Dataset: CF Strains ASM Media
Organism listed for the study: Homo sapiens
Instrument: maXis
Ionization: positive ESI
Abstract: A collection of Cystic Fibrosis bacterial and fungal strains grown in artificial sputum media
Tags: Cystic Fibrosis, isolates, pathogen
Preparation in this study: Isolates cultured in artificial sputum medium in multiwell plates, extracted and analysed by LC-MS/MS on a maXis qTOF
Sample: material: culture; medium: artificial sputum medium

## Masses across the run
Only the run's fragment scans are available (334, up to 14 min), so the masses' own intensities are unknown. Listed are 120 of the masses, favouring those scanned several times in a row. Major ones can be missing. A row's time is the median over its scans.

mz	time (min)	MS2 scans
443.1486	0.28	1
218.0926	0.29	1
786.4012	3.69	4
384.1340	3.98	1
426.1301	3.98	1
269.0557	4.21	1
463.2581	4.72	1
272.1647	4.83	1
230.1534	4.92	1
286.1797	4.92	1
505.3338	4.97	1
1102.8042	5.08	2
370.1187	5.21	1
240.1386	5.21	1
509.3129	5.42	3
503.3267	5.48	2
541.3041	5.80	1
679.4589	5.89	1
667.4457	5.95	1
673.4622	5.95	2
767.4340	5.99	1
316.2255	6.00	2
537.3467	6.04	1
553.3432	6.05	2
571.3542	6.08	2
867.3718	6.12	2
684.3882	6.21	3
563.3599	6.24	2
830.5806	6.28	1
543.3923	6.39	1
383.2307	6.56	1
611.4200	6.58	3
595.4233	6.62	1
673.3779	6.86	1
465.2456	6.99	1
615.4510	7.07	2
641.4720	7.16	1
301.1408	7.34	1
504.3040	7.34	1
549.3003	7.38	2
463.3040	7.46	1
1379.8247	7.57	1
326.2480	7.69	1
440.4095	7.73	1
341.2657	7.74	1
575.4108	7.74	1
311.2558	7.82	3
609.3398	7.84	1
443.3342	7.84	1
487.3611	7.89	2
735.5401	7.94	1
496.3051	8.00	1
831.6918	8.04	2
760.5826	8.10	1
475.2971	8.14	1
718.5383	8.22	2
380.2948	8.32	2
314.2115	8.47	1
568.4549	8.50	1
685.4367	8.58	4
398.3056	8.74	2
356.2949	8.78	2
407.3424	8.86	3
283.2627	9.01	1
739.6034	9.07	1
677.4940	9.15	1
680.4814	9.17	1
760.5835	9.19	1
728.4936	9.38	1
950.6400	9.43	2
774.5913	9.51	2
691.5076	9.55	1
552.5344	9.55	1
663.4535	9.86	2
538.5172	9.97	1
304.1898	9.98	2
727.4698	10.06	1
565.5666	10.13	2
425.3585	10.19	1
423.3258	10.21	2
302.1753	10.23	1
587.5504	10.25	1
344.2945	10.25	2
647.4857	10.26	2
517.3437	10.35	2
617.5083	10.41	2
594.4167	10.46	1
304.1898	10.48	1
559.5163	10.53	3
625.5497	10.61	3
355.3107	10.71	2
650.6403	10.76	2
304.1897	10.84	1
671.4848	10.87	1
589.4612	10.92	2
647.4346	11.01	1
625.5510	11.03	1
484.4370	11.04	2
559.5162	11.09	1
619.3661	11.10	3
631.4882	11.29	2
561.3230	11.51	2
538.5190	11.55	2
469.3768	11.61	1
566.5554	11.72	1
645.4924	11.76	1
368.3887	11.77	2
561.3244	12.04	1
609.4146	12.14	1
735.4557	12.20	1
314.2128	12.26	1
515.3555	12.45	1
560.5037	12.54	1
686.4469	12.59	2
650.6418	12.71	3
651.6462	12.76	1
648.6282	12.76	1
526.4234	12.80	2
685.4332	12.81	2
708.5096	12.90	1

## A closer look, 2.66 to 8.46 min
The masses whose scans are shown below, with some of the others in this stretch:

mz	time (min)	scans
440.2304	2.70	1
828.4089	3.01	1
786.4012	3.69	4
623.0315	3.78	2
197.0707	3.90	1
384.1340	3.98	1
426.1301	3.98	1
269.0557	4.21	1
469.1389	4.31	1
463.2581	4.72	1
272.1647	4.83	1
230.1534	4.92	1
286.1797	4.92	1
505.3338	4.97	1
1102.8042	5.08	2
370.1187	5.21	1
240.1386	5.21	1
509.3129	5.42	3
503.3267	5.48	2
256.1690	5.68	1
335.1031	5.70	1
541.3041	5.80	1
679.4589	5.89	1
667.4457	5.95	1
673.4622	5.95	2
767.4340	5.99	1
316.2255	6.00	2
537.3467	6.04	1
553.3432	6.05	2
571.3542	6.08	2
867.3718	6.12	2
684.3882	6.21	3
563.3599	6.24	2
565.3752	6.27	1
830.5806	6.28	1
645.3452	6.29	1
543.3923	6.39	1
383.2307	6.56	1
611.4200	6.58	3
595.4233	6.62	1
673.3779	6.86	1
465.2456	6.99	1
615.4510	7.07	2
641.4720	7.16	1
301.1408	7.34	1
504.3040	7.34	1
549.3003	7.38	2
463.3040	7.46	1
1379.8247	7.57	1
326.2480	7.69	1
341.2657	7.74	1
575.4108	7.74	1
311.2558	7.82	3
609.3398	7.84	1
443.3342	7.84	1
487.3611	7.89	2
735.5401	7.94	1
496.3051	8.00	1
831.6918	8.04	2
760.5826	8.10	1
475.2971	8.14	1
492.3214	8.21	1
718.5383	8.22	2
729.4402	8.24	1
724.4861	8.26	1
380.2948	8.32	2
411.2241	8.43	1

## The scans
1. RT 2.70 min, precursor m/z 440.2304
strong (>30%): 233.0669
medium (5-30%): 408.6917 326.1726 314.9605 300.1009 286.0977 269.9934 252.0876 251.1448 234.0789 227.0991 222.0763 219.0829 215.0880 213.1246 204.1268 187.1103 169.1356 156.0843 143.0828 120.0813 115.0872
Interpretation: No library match. Formula: undetermined. By mass alone: 120.0813 C8H10N+, 115.0872 C5H11N2O+.

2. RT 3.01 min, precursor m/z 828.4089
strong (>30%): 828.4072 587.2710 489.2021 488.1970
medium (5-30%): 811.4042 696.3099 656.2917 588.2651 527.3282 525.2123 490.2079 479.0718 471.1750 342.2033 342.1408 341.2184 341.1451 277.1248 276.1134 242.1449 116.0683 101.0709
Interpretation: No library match. Formula: undetermined. By mass alone: 101.0709 C4H9N2O+.

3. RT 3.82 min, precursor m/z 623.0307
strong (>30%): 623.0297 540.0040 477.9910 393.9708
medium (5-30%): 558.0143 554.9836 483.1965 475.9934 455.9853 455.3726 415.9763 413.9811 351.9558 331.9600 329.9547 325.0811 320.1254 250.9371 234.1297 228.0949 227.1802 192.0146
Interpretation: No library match. Formula: undetermined.

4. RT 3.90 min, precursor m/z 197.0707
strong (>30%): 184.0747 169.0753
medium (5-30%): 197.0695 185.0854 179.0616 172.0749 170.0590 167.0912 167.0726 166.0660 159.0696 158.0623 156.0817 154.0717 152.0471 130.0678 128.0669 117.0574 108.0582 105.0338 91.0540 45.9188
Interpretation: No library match. Formula: undetermined. Mass differences fit HCN to 170.0590, CO to 169.0753. By mass alone: 91.0540 C7H7+.

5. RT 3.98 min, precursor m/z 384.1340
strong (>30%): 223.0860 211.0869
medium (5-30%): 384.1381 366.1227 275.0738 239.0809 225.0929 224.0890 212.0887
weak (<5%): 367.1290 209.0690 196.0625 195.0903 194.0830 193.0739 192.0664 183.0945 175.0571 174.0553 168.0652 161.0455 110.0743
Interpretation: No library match. Formula: undetermined. Mass differences fit H2O to 366.1227.

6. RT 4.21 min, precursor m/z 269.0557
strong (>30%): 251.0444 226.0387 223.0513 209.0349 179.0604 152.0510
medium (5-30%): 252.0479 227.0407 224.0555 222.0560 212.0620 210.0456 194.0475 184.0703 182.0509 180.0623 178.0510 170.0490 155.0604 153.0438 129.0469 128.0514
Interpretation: Tentatively Phenazine-1,6-dicarboxylic acid, O=C(O)c1cccc2nc3c(C(=O)O)cccc3nc12 or a related isomer (C14H8N2O4, [M+H]+). (p = 0.57).
Possible structures for C14H8N2O4 [M+H]+ (probability): Phenazine-1,6-dicarboxylic acid, O=C(O)c1cccc2nc3c(C(=O)O)cccc3nc12: 0.40; phenazine-1,8-dicarboxylic acid, O=C(O)c1ccc2nc3cccc(C(=O)O)c3nc2c1: 0.12; phenazine-1,7-dicarboxylic acid, O=C(O)c1ccc2nc3c(C(=O)O)cccc3nc2c1: 0.10; phenazine-1,9-dicarboxylic acid, O=C(O)c1cccc2nc3cccc(C(=O)O)c3nc12: 0.09; other: 0.29
Annotated peaks: 155.0604 C10H7N2+; 179.0604 C12H7N2+; 223.0513 C13H7N2O2+

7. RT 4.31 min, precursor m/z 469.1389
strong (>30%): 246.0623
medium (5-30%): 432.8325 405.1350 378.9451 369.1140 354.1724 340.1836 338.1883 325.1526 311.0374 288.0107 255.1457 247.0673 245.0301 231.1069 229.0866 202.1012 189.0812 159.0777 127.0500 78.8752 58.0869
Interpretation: Ion formula probably C26H18N6NaO2+. This ion alone may not settle the call. (p = 0.73).
Annotated peaks: 127.0500 C5H7N2O2+

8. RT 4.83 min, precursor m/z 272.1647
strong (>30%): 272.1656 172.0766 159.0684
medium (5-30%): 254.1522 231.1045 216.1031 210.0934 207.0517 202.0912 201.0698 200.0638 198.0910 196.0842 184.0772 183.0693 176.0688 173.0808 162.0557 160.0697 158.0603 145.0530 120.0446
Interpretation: C17H22NO2+; most likely C17H21NO2 as [M+H]+. No structure assigned. (p = 0.81).
Annotated peaks: 120.0446 C7H6NO+; 158.0603 C10H8NO+; 162.0557 C9H8NO2+; 172.0766 C11H10NO+; 184.0772 C12H10NO+; 198.0910 C13H12NO+; 216.1031 C13H14NO2+; 254.1522 C17H20NO+; 272.1656 C17H22NO2+ precursor

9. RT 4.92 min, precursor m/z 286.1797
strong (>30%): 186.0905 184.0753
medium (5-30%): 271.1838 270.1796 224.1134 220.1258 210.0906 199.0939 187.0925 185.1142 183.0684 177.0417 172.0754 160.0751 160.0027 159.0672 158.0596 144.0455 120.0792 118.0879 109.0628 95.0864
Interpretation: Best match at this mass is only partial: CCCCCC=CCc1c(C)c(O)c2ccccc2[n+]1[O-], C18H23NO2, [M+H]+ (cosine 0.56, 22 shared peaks). Ranked ion formulas (unconfirmed): C18H24NO2+, score 0.77. If right, neutral C18H23NO2, [M+H]+. If C18H24NO2+: assigned product ions: 186.0905 C12H12NO+, 184.0753 C12H10NO+, 172.0754 C11H10NO+, 160.0751 C10H10NO+, 158.0596 C10H8NO+, 144.0455 C9H6NO+, 95.0864 C7H11+.

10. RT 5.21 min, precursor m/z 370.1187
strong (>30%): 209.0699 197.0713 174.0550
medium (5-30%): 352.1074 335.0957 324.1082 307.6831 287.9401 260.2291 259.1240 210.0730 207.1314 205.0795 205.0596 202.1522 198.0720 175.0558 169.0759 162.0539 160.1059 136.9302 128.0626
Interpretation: Ion formula probably C22H16N3O3+. (p = 0.60).
Annotated peaks: 162.0539 C9H8NO2+; 169.0759 C11H9N2+; 174.0550 C10H8NO2+; 197.0713 C12H9N2O+; 205.0596 C10H9N2O3+; 209.0699 C13H9N2O+; 352.1074 C22H14N3O2+

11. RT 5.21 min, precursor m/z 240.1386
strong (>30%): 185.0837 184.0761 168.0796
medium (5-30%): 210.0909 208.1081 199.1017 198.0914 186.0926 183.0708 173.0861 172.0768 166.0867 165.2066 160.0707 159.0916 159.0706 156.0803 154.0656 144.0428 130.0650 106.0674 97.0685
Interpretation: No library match. Ranked ion formulas (unconfirmed): C16H18NO+, score 0.86. If right, neutral C16H17NO, [M+H]+. If C16H18NO+: peaks explained: 210.0909 C14H12NO+, 198.0914 C13H12NO+, 186.0926 C12H12NO+, 184.0761 C12H10NO+, 172.0768 C11H10NO+, 168.0796 C12H10N+, 156.0803 C11H10N+, 154.0656 C11H8N+, 130.0650 C9H8N+. Mass differences fit C3H6 to 198.0914, C4H8 to 184.0761, C5H8 to 172.0768.

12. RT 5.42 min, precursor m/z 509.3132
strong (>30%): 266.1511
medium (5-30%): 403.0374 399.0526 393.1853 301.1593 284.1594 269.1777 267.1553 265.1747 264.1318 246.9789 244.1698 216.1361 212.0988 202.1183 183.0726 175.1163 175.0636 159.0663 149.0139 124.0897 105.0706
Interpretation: Likely HHQ, CCCCCCCc1cc(=O)c2ccccc2[nH]1 (C16H21NO, [2M+Na]+). (p = 0.87). Likely class: Quinolines and derivatives. This ion alone may not settle the call.
Annotated peaks: 105.0706 C8H9+; 216.1361 C12H19NNaO+; 244.1698 C16H22NO+; 266.1511 C16H21NNaO+; 301.1593 C22H21O+; 393.1853 C26H26NaO2+

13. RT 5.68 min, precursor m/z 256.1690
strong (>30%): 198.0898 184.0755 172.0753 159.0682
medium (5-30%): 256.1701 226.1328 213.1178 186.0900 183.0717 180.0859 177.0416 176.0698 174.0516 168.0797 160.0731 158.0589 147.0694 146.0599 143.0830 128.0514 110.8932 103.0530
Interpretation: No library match. Ranked ion formulas (unconfirmed): C17H22NO+, score 0.91. If right, neutral C17H21NO, [M+H]+. If C17H22NO+: fragments: 198.0898 C13H12NO+, 186.0900 C12H12NO+, 184.0755 C12H10NO+, 172.0753 C11H10NO+, 168.0797 C12H10N+, 158.0589 C10H8NO+, 146.0599 C9H8NO+, 103.0530 C8H7+.

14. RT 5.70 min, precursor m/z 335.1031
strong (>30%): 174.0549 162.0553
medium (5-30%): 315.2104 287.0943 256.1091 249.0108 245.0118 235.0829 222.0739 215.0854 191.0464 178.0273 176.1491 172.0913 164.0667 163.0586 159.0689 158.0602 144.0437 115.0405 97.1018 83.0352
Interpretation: Ion formula probably C19H15N2O4+. (p = 0.58).
Annotated peaks: 144.0437 C9H6NO+; 158.0602 C10H8NO+; 162.0553 C9H8NO2+; 174.0549 C10H8NO2+; 191.0464 C9H7N2O3+; 215.0854 C17H11+

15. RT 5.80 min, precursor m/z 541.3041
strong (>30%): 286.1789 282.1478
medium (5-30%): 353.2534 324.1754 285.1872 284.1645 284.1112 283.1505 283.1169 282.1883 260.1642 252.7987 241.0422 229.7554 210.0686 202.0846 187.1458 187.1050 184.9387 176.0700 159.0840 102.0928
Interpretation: Ion formula probably C32H42N2NaO4+. This ion alone may not settle the call. (p = 0.63).
Annotated peaks: 176.0700 C10H10NO2+; 187.1050 C6H16N2NaO3+; 285.1872 C19H25O2+; 324.1754 C24H22N+

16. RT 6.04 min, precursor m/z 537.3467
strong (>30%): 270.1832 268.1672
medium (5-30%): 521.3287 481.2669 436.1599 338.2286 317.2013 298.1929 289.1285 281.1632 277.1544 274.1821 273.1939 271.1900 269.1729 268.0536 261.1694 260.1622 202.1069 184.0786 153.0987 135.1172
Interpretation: Ion formula probably C34H46N2NaO2+. This ion alone may not settle the call. (p = 0.59).
Annotated peaks: 135.1172 C10H15+; 153.0987 C6H14N2NaO+; 260.1622 C14H23NNaO2+; 268.1672 C16H23NNaO+; 274.1821 C17H24NO2+; 277.1544 C18H22NaO+

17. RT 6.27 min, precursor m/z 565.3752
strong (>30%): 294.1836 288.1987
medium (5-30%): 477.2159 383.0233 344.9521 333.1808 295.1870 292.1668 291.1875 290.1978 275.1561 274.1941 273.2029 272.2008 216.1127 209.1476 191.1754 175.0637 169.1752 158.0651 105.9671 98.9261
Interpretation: Ion formula probably C36H50N2NaO2+. This ion alone may not settle the call. (p = 0.73).
Annotated peaks: 275.1561 C19H19N2+; 291.1875 C20H23N2+; 292.1668 C18H23NNaO+; 333.1808 C21H26NaO2+

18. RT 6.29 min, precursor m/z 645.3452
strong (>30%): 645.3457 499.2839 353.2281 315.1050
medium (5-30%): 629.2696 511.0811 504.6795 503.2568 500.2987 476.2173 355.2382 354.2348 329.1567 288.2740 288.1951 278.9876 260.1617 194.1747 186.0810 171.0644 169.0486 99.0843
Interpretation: Ion formula probably C30H54NaO13+. (p = 0.59).
Annotated peaks: 171.0644 C8H11O4+; 329.1567 C14H26NaO7+; 499.2839 C24H44NaO9+; 645.3457 C30H54NaO13+ precursor

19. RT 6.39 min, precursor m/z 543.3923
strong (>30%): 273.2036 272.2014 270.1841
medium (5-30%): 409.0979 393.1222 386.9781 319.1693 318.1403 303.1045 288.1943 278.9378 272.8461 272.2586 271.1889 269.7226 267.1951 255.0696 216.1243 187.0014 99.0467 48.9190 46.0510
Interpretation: Ion formula probably C36H51N2O2+. This scan alone may not settle the call. (p = 0.80).
Annotated peaks: 270.1841 C18H24NO+; 272.2014 C18H26NO+; 272.2586 C16H34NO2+; 288.1943 C18H26NO2+; 319.1693 C22H23O2+

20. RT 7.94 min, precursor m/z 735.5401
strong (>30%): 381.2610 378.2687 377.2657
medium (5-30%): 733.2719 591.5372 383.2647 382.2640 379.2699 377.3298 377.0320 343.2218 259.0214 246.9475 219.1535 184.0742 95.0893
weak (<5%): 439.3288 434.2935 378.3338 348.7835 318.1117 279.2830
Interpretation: Ion formula probably C42H76N2O6P+. This scan alone may not settle the call.

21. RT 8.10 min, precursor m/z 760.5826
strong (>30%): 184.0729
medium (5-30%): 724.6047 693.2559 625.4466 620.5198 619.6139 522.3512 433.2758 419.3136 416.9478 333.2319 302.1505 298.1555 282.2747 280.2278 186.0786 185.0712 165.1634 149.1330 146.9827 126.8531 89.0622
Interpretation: Likely the lipid PC 34:1 (C42H82NO8P, [M+H]+). (p = 0.74).
Annotated peaks: 149.1330 C11H17+; 165.1634 C12H21+; 184.0729 C5H15NO4P+; 280.2278 C17H30NO2+; 298.1555 C15H25NO3P+; 302.1505 C14H25NO4P+; 522.3512 C26H53NO7P+; 620.5198 C38H70NO5+

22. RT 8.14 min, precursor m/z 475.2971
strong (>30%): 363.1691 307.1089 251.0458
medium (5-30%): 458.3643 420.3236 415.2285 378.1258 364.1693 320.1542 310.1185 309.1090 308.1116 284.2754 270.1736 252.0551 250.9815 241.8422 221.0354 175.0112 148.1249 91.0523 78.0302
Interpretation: C28H44O4P+; most likely C28H43O4P as [M+H]+. No structure assigned. (p = 0.71). Likely class: Organic phosphoric acids and derivatives.
Possible structures for C28H43O4P [M+H]+ (probability): CC(C)(C)CC(C)(C)c1ccc(OP(=O)(O)Oc2ccc(C(C)(C)CC(C)(C)C)cc2)cc1: 0.20; bis(4-octylphenyl) hydrogen phosphate, CCCCCCCCc1ccc(OP(=O)(O)Oc2ccc(CCCCCCCC)cc2)cc1: 0.04; bis(2,4-ditert-butylphenyl) hydrogen phosphate, CC(C)(C)c1ccc(OP(=O)(O)Oc2ccc(C(C)(C)C)cc2C(C)(C)C)c(C(C)(C)C)c1: 0.04; other: 0.72
Annotated peaks: 221.0354 C11H10O3P+; 251.0458 C12H12O4P+; 307.1089 C16H20O4P+; 363.1691 C20H28O4P+

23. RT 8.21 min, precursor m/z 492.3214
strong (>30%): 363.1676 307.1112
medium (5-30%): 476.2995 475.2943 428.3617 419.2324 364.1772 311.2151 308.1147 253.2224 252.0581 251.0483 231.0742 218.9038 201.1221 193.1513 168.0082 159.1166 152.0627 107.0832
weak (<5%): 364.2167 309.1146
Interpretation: Comes out with scan 22, and the two masses fit one molecule, C28H43O4P, as [M+H]+ there and [M+NH4]+ here. Without that clue: Ion formula probably C30H42N3O3+. (p = 0.76).
Annotated peaks: 159.1166 C12H15+; 201.1221 C9H17N2O3+; 363.1676 C22H23N2O3+; 419.2324 C26H31N2O3+; 475.2943 C30H39N2O3+

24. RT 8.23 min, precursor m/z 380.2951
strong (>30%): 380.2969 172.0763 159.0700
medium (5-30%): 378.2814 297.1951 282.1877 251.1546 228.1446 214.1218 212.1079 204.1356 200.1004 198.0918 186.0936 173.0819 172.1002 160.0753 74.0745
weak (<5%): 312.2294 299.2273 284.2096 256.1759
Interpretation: Ion formula probably C26H38NO+.

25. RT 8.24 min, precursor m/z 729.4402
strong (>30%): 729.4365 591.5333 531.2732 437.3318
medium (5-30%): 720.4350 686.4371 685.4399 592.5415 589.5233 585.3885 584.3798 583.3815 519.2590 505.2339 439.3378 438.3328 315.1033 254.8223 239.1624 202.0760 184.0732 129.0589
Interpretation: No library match. Formula: undetermined. Mass differences fit HNCO to 686.4371, C6H10O4 to 583.3815.

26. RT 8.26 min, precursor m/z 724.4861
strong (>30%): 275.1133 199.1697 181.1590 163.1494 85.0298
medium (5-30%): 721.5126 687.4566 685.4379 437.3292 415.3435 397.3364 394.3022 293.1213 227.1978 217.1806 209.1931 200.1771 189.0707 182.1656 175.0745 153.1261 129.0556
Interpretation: Ion formula probably C36H70NO13+. (p = 0.77).
Possible structures for C36H66O13 [M+NH4]+ (probability): CCCCCCOC(=O)CCCCCCCC=CCCCCCCC(C)OC1OC(CO)C(O)C(O)C1OC1OC(CO)C(O)C(O)C1O: 0.13; CCCCCCCCCC(CC(=O)O)OC(=O)CC(CCCCCCCCC)OC1OC(C)C(O)C(O)C1OC1OC(C)C(O)C(O)C1O: 0.06; CCCCCCCCCCCC(=O)OCC1OC(COC(=O)CCCCCCCCCCC)(OC2OC(CO)C(O)C(O)C2O)C(O)C1O: 0.05; CCCCCCCCCCCC(=O)OCC1OC(OC2(COC(=O)CCCCCCCCCCC)OC(CO)C(O)C2O)C(O)C(O)C1O: 0.04; CCCCCCCCCCC(CC(=O)OC(CCCCCCCC)CC(=O)O)OC1OC(C)C(O)C(O)C1OC1OC(C)C(O)C(O)C1O: 0.03; other: 0.69
Annotated peaks: 85.0298 C4H5O2+; 129.0556 C6H9O3+; 153.1261 C10H17O+; 163.1494 C12H19+; 175.0745 C11H11O2+; 181.1590 C12H21O+; 189.0707 C15H9+; 199.1697 C12H23O2+; 217.1806 C12H25O3+; 275.1133 C12H19O7+; 293.1213 C12H21O8+; 415.3435 C24H47O5+

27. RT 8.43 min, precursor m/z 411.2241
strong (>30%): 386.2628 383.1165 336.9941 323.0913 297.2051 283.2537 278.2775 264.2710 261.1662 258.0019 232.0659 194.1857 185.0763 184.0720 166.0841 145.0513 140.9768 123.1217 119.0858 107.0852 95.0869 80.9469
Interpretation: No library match. Formula: undetermined. By mass alone: 119.0858 C9H11+, 95.0869 C7H11+.

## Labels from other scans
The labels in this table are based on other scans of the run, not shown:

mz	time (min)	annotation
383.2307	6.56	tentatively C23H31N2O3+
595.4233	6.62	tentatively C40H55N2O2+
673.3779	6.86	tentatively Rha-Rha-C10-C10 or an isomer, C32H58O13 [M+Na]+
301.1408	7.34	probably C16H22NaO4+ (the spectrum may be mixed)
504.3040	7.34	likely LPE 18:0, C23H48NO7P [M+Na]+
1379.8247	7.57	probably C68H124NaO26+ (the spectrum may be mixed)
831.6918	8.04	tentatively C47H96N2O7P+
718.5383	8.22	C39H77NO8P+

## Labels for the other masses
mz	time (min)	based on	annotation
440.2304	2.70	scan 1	unassigned
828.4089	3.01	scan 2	unassigned
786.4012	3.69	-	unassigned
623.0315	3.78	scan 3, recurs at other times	unassigned (perhaps background, or a peak's tail)
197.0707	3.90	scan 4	unassigned
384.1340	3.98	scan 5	unassigned
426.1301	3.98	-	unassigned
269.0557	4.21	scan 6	tentatively Phenazine-1,6-dicarboxylic acid or an isomer, C14H8N2O4 [M+H]+
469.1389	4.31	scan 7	tentatively C26H18N6NaO2+
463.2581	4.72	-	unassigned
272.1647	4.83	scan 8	probably C17H21NO2 [M+H]+
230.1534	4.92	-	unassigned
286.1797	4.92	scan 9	unassigned
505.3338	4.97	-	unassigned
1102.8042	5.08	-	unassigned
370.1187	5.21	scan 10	tentatively C22H16N3O3+
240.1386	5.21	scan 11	unassigned
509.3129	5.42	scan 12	likely HHQ, C16H21NO [2M+Na]+
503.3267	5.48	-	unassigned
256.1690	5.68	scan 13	unassigned
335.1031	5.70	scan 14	tentatively C19H15N2O4+
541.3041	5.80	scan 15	tentatively C32H42N2NaO4+
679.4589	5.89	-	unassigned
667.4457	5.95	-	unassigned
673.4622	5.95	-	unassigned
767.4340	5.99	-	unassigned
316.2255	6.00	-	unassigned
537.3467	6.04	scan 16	tentatively C34H46N2NaO2+
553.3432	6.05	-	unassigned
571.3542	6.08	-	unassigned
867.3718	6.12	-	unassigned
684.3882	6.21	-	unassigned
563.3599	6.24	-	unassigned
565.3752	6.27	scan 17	tentatively C36H50N2NaO2+
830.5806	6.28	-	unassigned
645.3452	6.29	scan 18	tentatively C30H54NaO13+
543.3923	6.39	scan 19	tentatively C36H51N2O2+
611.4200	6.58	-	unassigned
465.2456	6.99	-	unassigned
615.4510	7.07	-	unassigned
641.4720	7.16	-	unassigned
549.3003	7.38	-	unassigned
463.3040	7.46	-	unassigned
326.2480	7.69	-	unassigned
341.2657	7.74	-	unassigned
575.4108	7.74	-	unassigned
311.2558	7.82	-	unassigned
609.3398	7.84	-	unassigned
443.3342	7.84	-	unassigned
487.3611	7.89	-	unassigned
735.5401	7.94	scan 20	tentatively C42H76N2O6P+
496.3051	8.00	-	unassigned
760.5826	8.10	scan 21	likely PC 34:1, C42H82NO8P [M+H]+
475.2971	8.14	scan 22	probably C28H43O4P [M+H]+
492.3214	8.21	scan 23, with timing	tentatively C30H42N3O3+, though it may just be [M+NH4]+ of the molecule that gives 475.2971 (C28H43O4P)
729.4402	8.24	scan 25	unassigned
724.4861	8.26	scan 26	tentatively C36H70NO13+
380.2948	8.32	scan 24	tentatively C26H38NO+
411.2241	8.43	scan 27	unassigned